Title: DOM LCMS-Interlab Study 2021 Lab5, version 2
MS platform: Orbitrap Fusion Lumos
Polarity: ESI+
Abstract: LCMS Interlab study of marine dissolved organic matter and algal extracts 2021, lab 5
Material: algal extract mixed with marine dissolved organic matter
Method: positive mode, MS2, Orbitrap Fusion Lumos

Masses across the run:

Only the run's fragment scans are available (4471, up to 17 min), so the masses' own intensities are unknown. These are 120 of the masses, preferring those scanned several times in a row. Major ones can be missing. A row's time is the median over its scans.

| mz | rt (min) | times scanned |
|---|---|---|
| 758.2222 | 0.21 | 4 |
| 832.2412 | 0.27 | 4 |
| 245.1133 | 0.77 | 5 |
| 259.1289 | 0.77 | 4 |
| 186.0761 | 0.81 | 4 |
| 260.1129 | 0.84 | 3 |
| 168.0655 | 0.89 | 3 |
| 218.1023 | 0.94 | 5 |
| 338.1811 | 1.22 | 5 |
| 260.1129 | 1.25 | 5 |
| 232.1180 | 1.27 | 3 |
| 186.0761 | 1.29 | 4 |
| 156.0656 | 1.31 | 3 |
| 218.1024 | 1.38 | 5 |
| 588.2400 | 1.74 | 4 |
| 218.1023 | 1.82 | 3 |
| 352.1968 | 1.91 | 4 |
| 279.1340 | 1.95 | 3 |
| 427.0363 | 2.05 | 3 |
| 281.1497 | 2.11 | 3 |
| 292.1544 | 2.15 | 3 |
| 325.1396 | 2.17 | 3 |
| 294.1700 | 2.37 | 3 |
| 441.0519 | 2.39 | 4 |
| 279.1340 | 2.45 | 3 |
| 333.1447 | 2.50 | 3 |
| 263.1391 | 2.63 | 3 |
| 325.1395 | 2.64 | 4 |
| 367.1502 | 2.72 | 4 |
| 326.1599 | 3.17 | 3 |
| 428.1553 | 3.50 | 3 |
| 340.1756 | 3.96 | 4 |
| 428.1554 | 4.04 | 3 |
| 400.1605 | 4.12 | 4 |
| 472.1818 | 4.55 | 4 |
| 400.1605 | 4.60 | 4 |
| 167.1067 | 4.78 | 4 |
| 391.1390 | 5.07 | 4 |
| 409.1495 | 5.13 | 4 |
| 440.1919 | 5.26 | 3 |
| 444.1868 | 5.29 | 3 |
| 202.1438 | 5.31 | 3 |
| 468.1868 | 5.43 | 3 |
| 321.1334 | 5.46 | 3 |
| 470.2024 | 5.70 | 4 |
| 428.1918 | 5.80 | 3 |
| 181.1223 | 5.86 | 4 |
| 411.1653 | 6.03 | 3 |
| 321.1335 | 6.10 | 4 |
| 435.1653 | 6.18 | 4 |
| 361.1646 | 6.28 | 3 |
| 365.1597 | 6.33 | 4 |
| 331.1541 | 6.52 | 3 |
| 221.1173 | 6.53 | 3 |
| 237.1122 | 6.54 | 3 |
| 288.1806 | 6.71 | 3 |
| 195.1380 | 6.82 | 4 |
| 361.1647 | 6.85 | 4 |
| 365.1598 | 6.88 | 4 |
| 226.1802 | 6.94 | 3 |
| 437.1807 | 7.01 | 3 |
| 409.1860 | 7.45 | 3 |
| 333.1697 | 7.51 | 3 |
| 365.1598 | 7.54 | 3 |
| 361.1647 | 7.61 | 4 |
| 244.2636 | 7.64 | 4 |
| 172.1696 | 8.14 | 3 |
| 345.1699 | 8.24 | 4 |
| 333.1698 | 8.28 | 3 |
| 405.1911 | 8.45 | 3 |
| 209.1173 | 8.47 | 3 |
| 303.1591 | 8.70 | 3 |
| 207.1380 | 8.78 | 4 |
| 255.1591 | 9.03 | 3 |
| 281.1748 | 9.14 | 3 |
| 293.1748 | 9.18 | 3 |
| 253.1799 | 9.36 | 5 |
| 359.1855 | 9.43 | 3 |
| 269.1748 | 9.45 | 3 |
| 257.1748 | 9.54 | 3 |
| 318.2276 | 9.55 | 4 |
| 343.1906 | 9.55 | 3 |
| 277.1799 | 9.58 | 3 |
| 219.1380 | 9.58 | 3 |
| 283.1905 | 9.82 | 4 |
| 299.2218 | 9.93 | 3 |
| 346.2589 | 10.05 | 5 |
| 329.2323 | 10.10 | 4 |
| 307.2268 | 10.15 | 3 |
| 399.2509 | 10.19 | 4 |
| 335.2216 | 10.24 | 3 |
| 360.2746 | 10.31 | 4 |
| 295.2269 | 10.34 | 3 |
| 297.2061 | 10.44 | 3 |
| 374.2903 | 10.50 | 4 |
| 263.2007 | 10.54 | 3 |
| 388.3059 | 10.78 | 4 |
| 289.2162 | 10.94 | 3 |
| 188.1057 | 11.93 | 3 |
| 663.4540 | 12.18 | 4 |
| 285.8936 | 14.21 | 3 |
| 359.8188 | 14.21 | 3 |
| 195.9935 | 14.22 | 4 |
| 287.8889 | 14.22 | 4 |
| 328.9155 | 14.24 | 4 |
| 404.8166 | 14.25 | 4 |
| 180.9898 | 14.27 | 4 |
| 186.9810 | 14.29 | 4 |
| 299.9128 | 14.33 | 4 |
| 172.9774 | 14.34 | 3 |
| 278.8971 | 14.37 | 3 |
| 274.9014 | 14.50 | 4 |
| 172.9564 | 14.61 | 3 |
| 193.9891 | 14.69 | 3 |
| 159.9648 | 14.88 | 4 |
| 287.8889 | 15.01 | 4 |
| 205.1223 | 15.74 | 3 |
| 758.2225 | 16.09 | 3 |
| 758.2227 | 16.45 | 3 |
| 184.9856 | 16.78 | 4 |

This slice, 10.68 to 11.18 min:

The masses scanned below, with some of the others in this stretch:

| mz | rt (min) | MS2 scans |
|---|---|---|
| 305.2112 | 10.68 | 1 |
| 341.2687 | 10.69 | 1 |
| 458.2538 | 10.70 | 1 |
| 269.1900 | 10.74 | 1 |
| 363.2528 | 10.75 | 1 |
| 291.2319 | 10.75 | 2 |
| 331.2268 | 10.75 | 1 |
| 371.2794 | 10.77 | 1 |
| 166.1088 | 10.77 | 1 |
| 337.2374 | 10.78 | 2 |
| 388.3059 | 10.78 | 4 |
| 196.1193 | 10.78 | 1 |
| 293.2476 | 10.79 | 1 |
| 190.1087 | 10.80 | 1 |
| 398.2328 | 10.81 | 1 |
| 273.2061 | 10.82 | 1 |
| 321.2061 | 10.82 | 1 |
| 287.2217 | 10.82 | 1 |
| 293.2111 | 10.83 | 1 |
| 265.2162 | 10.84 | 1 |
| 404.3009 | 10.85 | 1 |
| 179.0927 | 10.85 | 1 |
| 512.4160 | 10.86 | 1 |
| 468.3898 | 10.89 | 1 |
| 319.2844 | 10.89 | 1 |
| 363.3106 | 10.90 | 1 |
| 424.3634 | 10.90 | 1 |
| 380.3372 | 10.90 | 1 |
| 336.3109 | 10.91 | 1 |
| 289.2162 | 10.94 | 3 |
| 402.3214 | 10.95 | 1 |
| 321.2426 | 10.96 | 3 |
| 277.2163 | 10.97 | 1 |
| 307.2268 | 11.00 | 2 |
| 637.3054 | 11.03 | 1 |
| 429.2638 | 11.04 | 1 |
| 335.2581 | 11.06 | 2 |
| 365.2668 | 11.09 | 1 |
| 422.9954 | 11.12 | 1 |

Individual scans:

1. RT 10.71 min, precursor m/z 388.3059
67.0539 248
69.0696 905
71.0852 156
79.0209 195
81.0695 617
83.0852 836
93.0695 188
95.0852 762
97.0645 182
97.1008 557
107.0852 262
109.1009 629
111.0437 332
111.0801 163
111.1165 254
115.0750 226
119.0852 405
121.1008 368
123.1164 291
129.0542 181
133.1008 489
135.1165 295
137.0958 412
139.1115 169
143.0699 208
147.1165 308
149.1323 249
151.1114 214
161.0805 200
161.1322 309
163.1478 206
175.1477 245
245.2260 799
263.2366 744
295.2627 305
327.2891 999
Ion formula probably C21H42NO5+. Confidence 0.84.
Fragment ions: 67.0539 C5H7+; 69.0696 C5H9+; 71.0852 C5H11+; 81.0695 C6H9+; 83.0852 C6H11+; 93.0695 C7H9+; 95.0852 C7H11+; 97.0645 C6H9O+; 97.1008 C7H13+; 107.0852 C8H11+; 109.1009 C8H13+; 111.0437 C6H7O2+; 111.0801 C7H11O+; 111.1165 C8H15+; 115.0750 C6H11O2+; 119.0852 C9H11+; 121.1008 C9H13+; 123.1164 C9H15+; 129.0542 C6H9O3+; 133.1008 C10H13+; 135.1165 C10H15+; 137.0958 C9H13O+; 139.1115 C9H15O+; 143.0699 C7H11O3+; 147.1165 C11H15+; 149.1323 C11H17+; 151.1114 C10H15O+; 161.0805 C7H13O4+; 161.1322 C12H17+; 163.1478 C12H19+; 175.1477 C13H19+; 245.2260 C18H29+; 263.2366 C18H31O+; 295.2627 C19H35O2+ loss of C2H7NO3; 327.2891 C20H39O3+ loss of CH3NO2

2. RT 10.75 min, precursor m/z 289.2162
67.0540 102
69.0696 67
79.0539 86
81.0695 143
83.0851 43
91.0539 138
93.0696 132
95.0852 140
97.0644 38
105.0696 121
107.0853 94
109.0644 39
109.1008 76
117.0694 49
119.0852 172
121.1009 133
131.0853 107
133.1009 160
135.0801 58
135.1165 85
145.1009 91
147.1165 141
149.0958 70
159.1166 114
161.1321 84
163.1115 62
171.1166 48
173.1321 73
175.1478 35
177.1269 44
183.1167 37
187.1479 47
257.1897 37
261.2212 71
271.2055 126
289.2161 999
Ion formula C19H29O2+; adduct and structure open. Confidence 1.00.
Fragment ions: 67.0540 C5H7+; 69.0696 C5H9+; 79.0539 C6H7+; 81.0695 C6H9+; 83.0851 C6H11+; 91.0539 C7H7+; 93.0696 C7H9+; 95.0852 C7H11+; 97.0644 C6H9O+; 105.0696 C8H9+; 107.0853 C8H11+; 109.0644 C7H9O+; 109.1008 C8H13+; 117.0694 C9H9+; 119.0852 C9H11+; 121.1009 C9H13+; 131.0853 C10H11+; 133.1009 C10H13+; 135.0801 C9H11O+; 135.1165 C10H15+; 145.1009 C11H13+; 147.1165 C11H15+; 149.0958 C10H13O+; 159.1166 C12H15+; 161.1321 C12H17+; 163.1115 C11H15O+; 171.1166 C13H15+; 173.1321 C13H17+; 175.1478 C13H19+; 177.1269 C12H17O+; 187.1479 C14H19+; 257.1897 C18H25O+ loss of CH4O; 261.2212 C18H29O+ loss of CO; 271.2055 C19H27O+ loss of H2O; 289.2161 C19H29O2+ (precursor)

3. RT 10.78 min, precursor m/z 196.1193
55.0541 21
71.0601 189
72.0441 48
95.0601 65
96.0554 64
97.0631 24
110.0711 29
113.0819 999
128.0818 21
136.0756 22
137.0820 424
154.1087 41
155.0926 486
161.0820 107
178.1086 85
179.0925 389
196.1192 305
Ion formula C8H14N5O+; adduct and structure open. Confidence 0.99.
Fragment ions: 71.0601 C3H7N2+; 72.0441 C3H6NO+; 95.0601 C5H7N2+; 96.0554 C4H6N3+; 113.0819 C4H9N4+ loss of C4H5NO; 137.0820 C6H9N4+ loss of C2H5NO; 154.1087 C6H12N5+ loss of C2H2O; 155.0926 C6H11N4O+ loss of C2H3N; 161.0820 C8H9N4+ loss of H2O + NH3; 178.1086 C8H12N5+ loss of H2O; 179.0925 C8H11N4O+ loss of NH3; 196.1192 C8H14N5O+ (precursor)

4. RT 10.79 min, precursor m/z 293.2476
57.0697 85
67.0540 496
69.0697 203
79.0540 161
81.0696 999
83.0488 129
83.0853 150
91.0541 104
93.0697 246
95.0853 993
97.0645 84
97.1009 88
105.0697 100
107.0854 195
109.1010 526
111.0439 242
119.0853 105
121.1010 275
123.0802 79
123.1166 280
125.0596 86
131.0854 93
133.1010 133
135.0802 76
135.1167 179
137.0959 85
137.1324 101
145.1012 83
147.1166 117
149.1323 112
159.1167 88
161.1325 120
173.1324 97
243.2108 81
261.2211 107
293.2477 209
Ion formula C19H33O2+; adduct and structure open. Confidence 1.00. Class: Fatty Acyls.
Fragment ions: 57.0697 C4H9+; 67.0540 C5H7+; 69.0697 C5H9+; 79.0540 C6H7+; 81.0696 C6H9+; 83.0488 C5H7O+; 83.0853 C6H11+; 91.0541 C7H7+; 93.0697 C7H9+; 95.0853 C7H11+; 97.0645 C6H9O+; 97.1009 C7H13+; 105.0697 C8H9+; 107.0854 C8H11+; 109.1010 C8H13+; 111.0439 C6H7O2+; 119.0853 C9H11+; 121.1010 C9H13+; 123.0802 C8H11O+; 123.1166 C9H15+; 125.0596 C7H9O2+; 131.0854 C10H11+; 133.1010 C10H13+; 135.0802 C9H11O+; 135.1167 C10H15+; 137.0959 C9H13O+; 137.1324 C10H17+; 145.1012 C11H13+; 147.1166 C11H15+; 149.1323 C11H17+; 159.1167 C12H15+; 161.1325 C12H17+; 243.2108 C18H27+; 261.2211 C18H29O+ loss of CH4O; 293.2477 C19H33O2+ (precursor)

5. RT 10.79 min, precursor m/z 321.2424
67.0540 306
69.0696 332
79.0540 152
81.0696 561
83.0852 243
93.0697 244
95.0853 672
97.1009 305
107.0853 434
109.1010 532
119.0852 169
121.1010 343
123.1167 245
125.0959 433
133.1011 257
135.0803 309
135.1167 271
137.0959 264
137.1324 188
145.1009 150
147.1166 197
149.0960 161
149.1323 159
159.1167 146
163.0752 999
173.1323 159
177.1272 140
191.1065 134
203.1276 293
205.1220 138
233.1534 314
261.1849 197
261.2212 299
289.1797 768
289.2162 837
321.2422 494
Ion formula C20H33O3+; adduct and structure open. Confidence 1.00.
Fragment ions: 67.0540 C5H7+; 69.0696 C5H9+; 79.0540 C6H7+; 81.0696 C6H9+; 83.0852 C6H11+; 93.0697 C7H9+; 95.0853 C7H11+; 97.1009 C7H13+; 107.0853 C8H11+; 109.1010 C8H13+; 119.0852 C9H11+; 121.1010 C9H13+; 123.1167 C9H15+; 125.0959 C8H13O+; 133.1011 C10H13+; 135.0803 C9H11O+; 135.1167 C10H15+; 137.0959 C9H13O+; 137.1324 C10H17+; 145.1009 C11H13+; 147.1166 C11H15+; 149.0960 C10H13O+; 149.1323 C11H17+; 159.1167 C12H15+; 163.0752 C10H11O2+; 173.1323 C13H17+; 177.1272 C12H17O+; 191.1065 C12H15O2+; 205.1220 C13H17O2+; 233.1534 C15H21O2+ loss of C5H12O; 261.1849 C17H25O2+ loss of C3H8O; 261.2212 C18H29O+ loss of C2H4O2; 289.2162 C19H29O2+ loss of CH4O; 321.2422 C20H33O3+ (precursor)

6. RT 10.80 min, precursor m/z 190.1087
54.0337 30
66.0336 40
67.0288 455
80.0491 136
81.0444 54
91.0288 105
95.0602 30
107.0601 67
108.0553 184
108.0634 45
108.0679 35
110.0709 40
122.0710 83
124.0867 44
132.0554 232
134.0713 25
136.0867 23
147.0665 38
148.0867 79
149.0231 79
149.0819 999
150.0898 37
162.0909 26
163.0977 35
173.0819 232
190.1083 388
Ion formula C9H12N5+; adduct and structure open. Confidence 0.99.
Fragment ions: 66.0336 C4H4N+; 67.0288 C3H3N2+; 80.0491 C5H6N+; 81.0444 C4H5N2+; 91.0288 C5H3N2+ loss of C4H9N3; 107.0601 C6H7N2+ loss of C3H5N3; 108.0553 C5H6N3+ loss of C4H6N2; 110.0709 C5H8N3+ loss of C4H4N2; 122.0710 C6H8N3+ loss of C3H4N2; 124.0867 C6H10N3+ loss of C3H2N2; 132.0554 C7H6N3+ loss of C2H6N2; 148.0867 C8H10N3+ loss of CH2N2; 149.0819 C7H9N4+ loss of C2H3N; 173.0819 C9H9N4+ loss of NH3; 190.1083 C9H12N5+ (precursor)

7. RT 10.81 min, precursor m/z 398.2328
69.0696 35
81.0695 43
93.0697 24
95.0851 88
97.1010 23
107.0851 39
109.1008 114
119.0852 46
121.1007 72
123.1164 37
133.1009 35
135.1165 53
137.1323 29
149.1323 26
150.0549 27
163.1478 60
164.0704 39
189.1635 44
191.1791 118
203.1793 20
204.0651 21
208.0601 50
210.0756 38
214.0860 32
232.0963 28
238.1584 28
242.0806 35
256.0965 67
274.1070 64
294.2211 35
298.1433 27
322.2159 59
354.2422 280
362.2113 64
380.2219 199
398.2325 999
Ion formula C24H32NO4+; adduct and structure open. Confidence 0.99.
Fragment ions: 69.0696 C5H9+; 81.0695 C6H9+; 93.0697 C7H9+; 95.0851 C7H11+; 97.1010 C7H13+; 107.0851 C8H11+; 109.1008 C8H13+; 119.0852 C9H11+; 121.1007 C9H13+; 123.1164 C9H15+; 133.1009 C10H13+; 135.1165 C10H15+; 137.1323 C10H17+; 149.1323 C11H17+; 150.0549 C8H8NO2+; 163.1478 C12H19+; 164.0704 C9H10NO2+; 189.1635 C14H21+; 191.1791 C14H23+; 203.1793 C15H23+; 204.0651 C11H10NO3+; 208.0601 C10H10NO4+; 210.0756 C10H12NO4+; 214.0860 C13H12NO2+; 232.0963 C13H14NO3+; 238.1584 C17H20N+; 242.0806 C14H12NO3+; 256.0965 C15H14NO3+; 274.1070 C15H16NO4+; 294.2211 C21H28N+; 298.1433 C18H20NO3+; 322.2159 C22H28NO+ loss of C2H4O3; 354.2422 C23H32NO2+ loss of CO2; 362.2113 C24H28NO2+ loss of 2 H2O; 380.2219 C24H30NO3+ loss of H2O; 398.2325 C24H32NO4+ (precursor)

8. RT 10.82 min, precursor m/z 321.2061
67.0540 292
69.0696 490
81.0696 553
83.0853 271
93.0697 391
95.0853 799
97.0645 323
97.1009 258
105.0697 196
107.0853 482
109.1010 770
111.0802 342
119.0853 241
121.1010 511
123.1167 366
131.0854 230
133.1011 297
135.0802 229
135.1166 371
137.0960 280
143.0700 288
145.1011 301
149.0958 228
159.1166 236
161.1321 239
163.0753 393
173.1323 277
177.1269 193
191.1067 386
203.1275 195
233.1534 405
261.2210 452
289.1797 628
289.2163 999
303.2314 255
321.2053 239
Ion formula C19H29O4+; adduct and structure open. Confidence 1.00.
Fragment ions: 67.0540 C5H7+; 69.0696 C5H9+; 81.0696 C6H9+; 83.0853 C6H11+; 93.0697 C7H9+; 95.0853 C7H11+; 97.0645 C6H9O+; 97.1009 C7H13+; 105.0697 C8H9+; 107.0853 C8H11+; 109.1010 C8H13+; 111.0802 C7H11O+; 119.0853 C9H11+; 121.1010 C9H13+; 123.1167 C9H15+; 131.0854 C10H11+; 133.1011 C10H13+; 135.0802 C9H11O+; 135.1166 C10H15+; 137.0960 C9H13O+; 143.0700 C7H11O3+; 145.1011 C11H13+; 149.0958 C10H13O+; 159.1166 C12H15+; 161.1321 C12H17+; 163.0753 C10H11O2+; 173.1323 C13H17+; 177.1269 C12H17O+; 191.1067 C12H15O2+; 203.1275 C10H19O4+; 233.1534 C15H21O2+ loss of C4H8O2; 289.1797 C18H25O3+ loss of CH4O; 321.2053 C19H29O4+ (precursor)

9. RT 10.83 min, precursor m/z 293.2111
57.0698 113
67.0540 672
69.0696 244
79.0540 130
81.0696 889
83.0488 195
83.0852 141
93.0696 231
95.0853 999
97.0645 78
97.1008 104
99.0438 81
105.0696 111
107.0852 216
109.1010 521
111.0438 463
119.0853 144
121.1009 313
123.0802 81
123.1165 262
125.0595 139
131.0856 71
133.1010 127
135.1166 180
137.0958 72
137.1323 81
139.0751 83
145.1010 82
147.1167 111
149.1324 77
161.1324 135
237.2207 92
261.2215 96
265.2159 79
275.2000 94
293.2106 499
Ion formula C18H29O3+; adduct and structure open. Confidence 1.00.
Fragment ions: 57.0698 C4H9+; 67.0540 C5H7+; 69.0696 C5H9+; 79.0540 C6H7+; 81.0696 C6H9+; 83.0488 C5H7O+; 83.0852 C6H11+; 93.0696 C7H9+; 95.0853 C7H11+; 97.0645 C6H9O+; 97.1008 C7H13+; 99.0438 C5H7O2+; 105.0696 C8H9+; 107.0852 C8H11+; 109.1010 C8H13+; 111.0438 C6H7O2+; 119.0853 C9H11+; 121.1009 C9H13+; 123.0802 C8H11O+; 123.1165 C9H15+; 125.0595 C7H9O2+; 131.0856 C10H11+; 133.1010 C10H13+; 135.1166 C10H15+; 137.0958 C9H13O+; 137.1323 C10H17+; 139.0751 C8H11O2+; 145.1010 C11H13+; 147.1167 C11H15+; 149.1324 C11H17+; 161.1324 C12H17+; 237.2207 C16H29O+ loss of C2O2; 265.2159 C17H29O2+ loss of CO; 275.2000 C18H27O2+ loss of H2O; 293.2106 C18H29O3+ (precursor)

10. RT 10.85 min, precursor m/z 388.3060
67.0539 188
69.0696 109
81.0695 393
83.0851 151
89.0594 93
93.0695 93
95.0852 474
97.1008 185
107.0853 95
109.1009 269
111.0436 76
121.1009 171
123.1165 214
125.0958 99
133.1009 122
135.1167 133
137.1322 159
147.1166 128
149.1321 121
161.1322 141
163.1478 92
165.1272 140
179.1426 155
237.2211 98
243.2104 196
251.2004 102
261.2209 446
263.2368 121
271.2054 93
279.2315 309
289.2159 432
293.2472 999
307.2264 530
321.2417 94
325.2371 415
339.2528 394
Ion formula C21H42NO5+; adduct and structure open. Confidence 1.00.
Fragment ions: 67.0539 C5H7+; 69.0696 C5H9+; 81.0695 C6H9+; 83.0851 C6H11+; 93.0695 C7H9+; 95.0852 C7H11+; 97.1008 C7H13+; 107.0853 C8H11+; 109.1009 C8H13+; 111.0436 C6H7O2+; 121.1009 C9H13+; 123.1165 C9H15+; 125.0958 C8H13O+; 133.1009 C10H13+; 135.1167 C10H15+; 137.1322 C10H17+; 147.1166 C11H15+; 149.1321 C11H17+; 161.1322 C12H17+; 163.1478 C12H19+; 165.1272 C11H17O+; 179.1426 C12H19O+; 237.2211 C16H29O+; 243.2104 C18H27+; 261.2209 C18H29O+; 263.2368 C18H31O+; 271.2054 C19H27O+; 279.2315 C18H31O2+; 289.2159 C19H29O2+; 293.2472 C19H33O2+; 307.2264 C19H31O3+; 321.2417 C20H33O3+; 325.2371 C19H33O4+; 339.2528 C20H35O4+

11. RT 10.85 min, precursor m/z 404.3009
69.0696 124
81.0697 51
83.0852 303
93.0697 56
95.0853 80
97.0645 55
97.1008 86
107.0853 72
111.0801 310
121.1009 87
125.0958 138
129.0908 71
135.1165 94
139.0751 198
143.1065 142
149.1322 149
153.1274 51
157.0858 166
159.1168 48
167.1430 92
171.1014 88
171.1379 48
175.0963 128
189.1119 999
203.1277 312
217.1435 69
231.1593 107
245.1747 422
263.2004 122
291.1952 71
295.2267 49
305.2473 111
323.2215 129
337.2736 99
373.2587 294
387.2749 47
Ion formula C21H42NO6+; adduct and structure open. Confidence 0.98.
Fragment ions: 69.0696 C5H9+; 81.0697 C6H9+; 83.0852 C6H11+; 93.0697 C7H9+; 95.0853 C7H11+; 97.0645 C6H9O+; 97.1008 C7H13+; 107.0853 C8H11+; 111.0801 C7H11O+; 121.1009 C9H13+; 125.0958 C8H13O+; 129.0908 C7H13O2+; 135.1165 C10H15+; 139.0751 C8H11O2+; 143.1065 C8H15O2+; 149.1322 C11H17+; 153.1274 C10H17O+; 157.0858 C8H13O3+; 159.1168 C12H15+; 167.1430 C11H19O+; 171.1014 C9H15O3+; 171.1379 C10H19O2+; 175.0963 C8H15O4+; 189.1119 C9H17O4+; 203.1277 C10H19O4+; 217.1435 C11H21O4+; 231.1593 C12H23O4+; 245.1747 C13H25O4+; 291.1952 C18H27O3+; 295.2267 C18H31O3+; 305.2473 C20H33O2+; 323.2215 C19H31O4+; 373.2587 C20H37O6+ loss of CH5N

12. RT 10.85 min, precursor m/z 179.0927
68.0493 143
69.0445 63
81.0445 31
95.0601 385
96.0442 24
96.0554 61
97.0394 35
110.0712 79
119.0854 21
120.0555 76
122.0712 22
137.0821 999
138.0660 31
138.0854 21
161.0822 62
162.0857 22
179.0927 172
Ion formula C8H11N4O+; adduct and structure open. Confidence 1.00.
Fragment ions: 68.0493 C4H6N+; 69.0445 C3H5N2+; 95.0601 C5H7N2+ loss of C3H4N2O; 96.0554 C4H6N3+ loss of C4H5NO; 110.0712 C5H8N3+ loss of C3H3NO; 120.0555 C6H6N3+ loss of C2H5NO; 137.0821 C6H9N4+ loss of C2H2O; 161.0822 C8H9N4+ loss of H2O; 179.0927 C8H11N4O+ (precursor)

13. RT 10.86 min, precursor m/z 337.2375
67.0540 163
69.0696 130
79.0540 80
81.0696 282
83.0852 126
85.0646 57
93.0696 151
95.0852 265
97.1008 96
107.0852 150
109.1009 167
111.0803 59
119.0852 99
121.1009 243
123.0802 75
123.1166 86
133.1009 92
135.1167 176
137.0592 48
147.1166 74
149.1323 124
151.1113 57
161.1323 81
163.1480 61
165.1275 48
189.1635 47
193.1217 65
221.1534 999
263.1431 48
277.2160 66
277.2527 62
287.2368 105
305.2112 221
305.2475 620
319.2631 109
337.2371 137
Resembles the [M+H]+ spectrum of 3,7,11,15-tetramethylhexadeca-1,6,10,14-tetraene-3,5,9-triol (C=CC(C)(O)CC(O)C=C(C)CC(O)C=C(C)CCC=C(C)C, m/z 323.2581); the precursor differs by +O -H2. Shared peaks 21, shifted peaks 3. So [M+H]+ of C20H32O4. The link is tentative.
Fragment ions: 67.0540 C5H7+; 69.0696 C5H9+; 79.0540 C6H7+; 81.0696 C6H9+; 83.0852 C6H11+; 85.0646 C5H9O+; 93.0696 C7H9+; 95.0852 C7H11+; 107.0852 C8H11+; 109.1009 C8H13+; 119.0852 C9H11+; 121.1009 C9H13+; 123.0802 C8H11O+; 133.1009 C10H13+; 135.1167 C10H15+; 137.0592 C8H9O2+; 147.1166 C11H15+; 149.1323 C11H17+; 151.1113 C10H15O+; 161.1323 C12H17+; 189.1635 C14H21+; 193.1217 C12H17O2+; 221.1534 C14H21O2+; 277.2160 C18H29O2+ loss of C2H4O2; 337.2371 C20H33O4+ (precursor)

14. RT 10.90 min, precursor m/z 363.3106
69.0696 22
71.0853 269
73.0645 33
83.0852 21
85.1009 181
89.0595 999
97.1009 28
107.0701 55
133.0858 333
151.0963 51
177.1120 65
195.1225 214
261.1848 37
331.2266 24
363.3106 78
Ion formula C20H43O5+; adduct and structure open. Confidence 1.00. Class: Organooxygen compounds.
Fragment ions: 71.0853 C5H11+; 85.1009 C6H13+; 107.0701 C4H11O3+; 151.0963 C6H15O4+; 195.1225 C8H19O5+; 363.3106 C20H43O5+ (precursor)

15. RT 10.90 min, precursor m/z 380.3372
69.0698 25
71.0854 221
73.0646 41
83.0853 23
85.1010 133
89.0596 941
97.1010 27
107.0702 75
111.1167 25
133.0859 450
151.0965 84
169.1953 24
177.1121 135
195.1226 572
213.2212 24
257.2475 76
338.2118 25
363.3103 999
[M+NH4]+ of C20H42O5; probably 3,6,9,12-Tetraoxatetracosan-1-ol, CCCCCCCCCCCCOCCOCCOCCOCCO or a near isomer. Confidence 0.82.
Fragment ions: 71.0854 C5H11+; 73.0646 C4H9O+; 85.1010 C6H13+; 107.0702 C4H11O3+; 151.0965 C6H15O4+; 195.1226 C8H19O5+; 363.3103 C20H43O5+ loss of NH3

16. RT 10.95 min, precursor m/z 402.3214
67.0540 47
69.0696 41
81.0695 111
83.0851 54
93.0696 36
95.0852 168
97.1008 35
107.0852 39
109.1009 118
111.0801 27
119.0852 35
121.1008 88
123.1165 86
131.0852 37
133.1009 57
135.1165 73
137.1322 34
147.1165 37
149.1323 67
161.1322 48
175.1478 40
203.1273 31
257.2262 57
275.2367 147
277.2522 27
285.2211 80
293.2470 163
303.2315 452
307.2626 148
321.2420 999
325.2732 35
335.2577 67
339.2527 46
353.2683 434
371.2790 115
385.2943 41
Ion formula C22H44NO5+; adduct and structure open. Confidence 1.00.
Fragment ions: 67.0540 C5H7+; 69.0696 C5H9+; 81.0695 C6H9+; 83.0851 C6H11+; 95.0852 C7H11+; 109.1009 C8H13+; 121.1008 C9H13+; 123.1165 C9H15+; 133.1009 C10H13+; 135.1165 C10H15+; 149.1323 C11H17+; 161.1322 C12H17+; 175.1478 C13H19+; 257.2262 C19H29+; 275.2367 C19H31O+; 285.2211 C20H29O+; 293.2470 C19H33O2+; 303.2315 C20H31O2+; 307.2626 C20H35O2+; 321.2420 C20H33O3+; 335.2577 C21H35O3+; 339.2527 C20H35O4+; 353.2683 C21H37O4+; 371.2790 C21H39O5+ loss of CH5N; 385.2943 C22H41O5+ loss of NH3

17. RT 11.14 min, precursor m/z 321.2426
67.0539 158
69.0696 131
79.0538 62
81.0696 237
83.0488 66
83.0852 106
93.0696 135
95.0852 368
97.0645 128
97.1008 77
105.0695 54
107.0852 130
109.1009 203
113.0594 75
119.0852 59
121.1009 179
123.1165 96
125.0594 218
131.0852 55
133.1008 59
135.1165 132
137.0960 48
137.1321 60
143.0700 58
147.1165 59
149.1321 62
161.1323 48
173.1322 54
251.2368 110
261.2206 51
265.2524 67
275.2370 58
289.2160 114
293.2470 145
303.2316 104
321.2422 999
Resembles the [M+H]+ spectrum of FA 18:3 methyl ester (m/z 293.2475); the precursor differs by +CO. 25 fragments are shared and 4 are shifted. Formula C20H32O3, [M+H]+. The scaffold is a hypothesis.
Fragment ions: 67.0539 C5H7+; 69.0696 C5H9+; 79.0538 C6H7+; 81.0696 C6H9+; 83.0488 C5H7O+; 83.0852 C6H11+; 93.0696 C7H9+; 95.0852 C7H11+; 97.0645 C6H9O+; 97.1008 C7H13+; 105.0695 C8H9+; 107.0852 C8H11+; 109.1009 C8H13+; 113.0594 C6H9O2+; 119.0852 C9H11+; 121.1009 C9H13+; 123.1165 C9H15+; 125.0594 C7H9O2+; 131.0852 C10H11+; 133.1008 C10H13+; 135.1165 C10H15+; 137.0960 C9H13O+; 137.1321 C10H17+; 147.1165 C11H15+; 149.1321 C11H17+; 161.1323 C12H17+; 173.1322 C13H17+; 261.2206 C18H29O+ loss of C2H4O2; 289.2160 C19H29O2+ loss of CH4O; 321.2422 C20H33O3+ (precursor)

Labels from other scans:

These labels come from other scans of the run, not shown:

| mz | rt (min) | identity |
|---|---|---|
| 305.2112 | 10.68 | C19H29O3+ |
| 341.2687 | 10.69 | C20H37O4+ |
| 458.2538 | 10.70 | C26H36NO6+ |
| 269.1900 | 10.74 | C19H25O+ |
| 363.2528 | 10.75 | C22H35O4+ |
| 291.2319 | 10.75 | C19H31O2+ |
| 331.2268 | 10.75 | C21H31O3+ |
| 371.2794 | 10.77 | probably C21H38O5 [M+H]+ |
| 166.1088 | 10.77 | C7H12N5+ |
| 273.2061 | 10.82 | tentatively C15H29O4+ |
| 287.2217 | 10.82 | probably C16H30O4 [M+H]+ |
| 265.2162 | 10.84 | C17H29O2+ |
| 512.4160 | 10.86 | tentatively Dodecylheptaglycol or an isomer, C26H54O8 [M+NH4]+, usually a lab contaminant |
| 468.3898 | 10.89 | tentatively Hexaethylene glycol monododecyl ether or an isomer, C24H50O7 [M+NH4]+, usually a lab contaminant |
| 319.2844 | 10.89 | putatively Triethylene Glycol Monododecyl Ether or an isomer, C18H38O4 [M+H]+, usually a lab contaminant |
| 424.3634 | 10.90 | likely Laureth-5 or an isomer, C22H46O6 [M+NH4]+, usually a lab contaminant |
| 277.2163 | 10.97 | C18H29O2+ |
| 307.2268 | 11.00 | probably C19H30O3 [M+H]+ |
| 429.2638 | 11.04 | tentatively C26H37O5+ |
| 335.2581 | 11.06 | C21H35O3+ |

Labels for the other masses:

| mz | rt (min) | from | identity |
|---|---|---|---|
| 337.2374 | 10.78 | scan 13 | probably C20H32O4 [M+H]+, in a PEG-type series, so probably a contaminant |
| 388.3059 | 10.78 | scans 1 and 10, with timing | probably [M+NH4]+ of the molecule that gives 371.2794 (C21H38O5) |
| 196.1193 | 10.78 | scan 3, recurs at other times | C8H14N5O+ (perhaps background, or a peak's tail) |
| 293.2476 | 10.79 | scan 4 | C19H33O2+ |
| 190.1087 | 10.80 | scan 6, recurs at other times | C9H12N5+ (perhaps background, or a peak's tail) |
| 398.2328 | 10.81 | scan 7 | C24H32NO4+ |
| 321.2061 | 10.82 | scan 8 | C19H29O4+ |
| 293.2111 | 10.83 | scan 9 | C18H29O3+ |
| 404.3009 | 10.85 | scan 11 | C21H42NO6+ |
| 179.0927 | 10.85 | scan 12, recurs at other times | C8H11N4O+ (perhaps background, or a peak's tail) |
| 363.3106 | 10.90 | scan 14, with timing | probably [M+H]+ of the molecule that gives 380.3372 (likely 3,6,9,12-Tetraoxatetracosan-1-ol or an isomer), usually a lab contaminant |
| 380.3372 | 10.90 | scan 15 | likely 3,6,9,12-Tetraoxatetracosan-1-ol or an isomer, C20H42O5 [M+NH4]+, usually a lab contaminant |
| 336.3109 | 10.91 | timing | probably [M+NH4]+ of the molecule that gives 319.2844 (putatively Triethylene Glycol Monododecyl Ether or an isomer), usually a lab contaminant |
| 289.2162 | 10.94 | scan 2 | C19H29O2+ |
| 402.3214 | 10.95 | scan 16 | C22H44NO5+ |
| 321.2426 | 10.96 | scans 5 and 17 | probably C20H32O3 [M+H]+ |
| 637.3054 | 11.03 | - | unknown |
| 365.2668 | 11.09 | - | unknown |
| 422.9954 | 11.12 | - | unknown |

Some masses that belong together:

- At 10.77 min, 2 masses probably come from one molecule, C21H38O5: 371.2794 [M+H]+ and 388.3059 [M+NH4]+.
- At 10.89 min, 2 masses probably come from one molecule, putatively Triethylene Glycol Monododecyl Ether or an isomer (C18H38O4), usually a lab contaminant: 319.2844 [M+H]+ and 336.3109 [M+NH4]+.
- At 10.90 min, 2 masses probably come from one molecule, likely 3,6,9,12-Tetraoxatetracosan-1-ol or an isomer (C20H42O5), usually a lab contaminant: 380.3372 [M+NH4]+ and 363.3106 [M+H]+.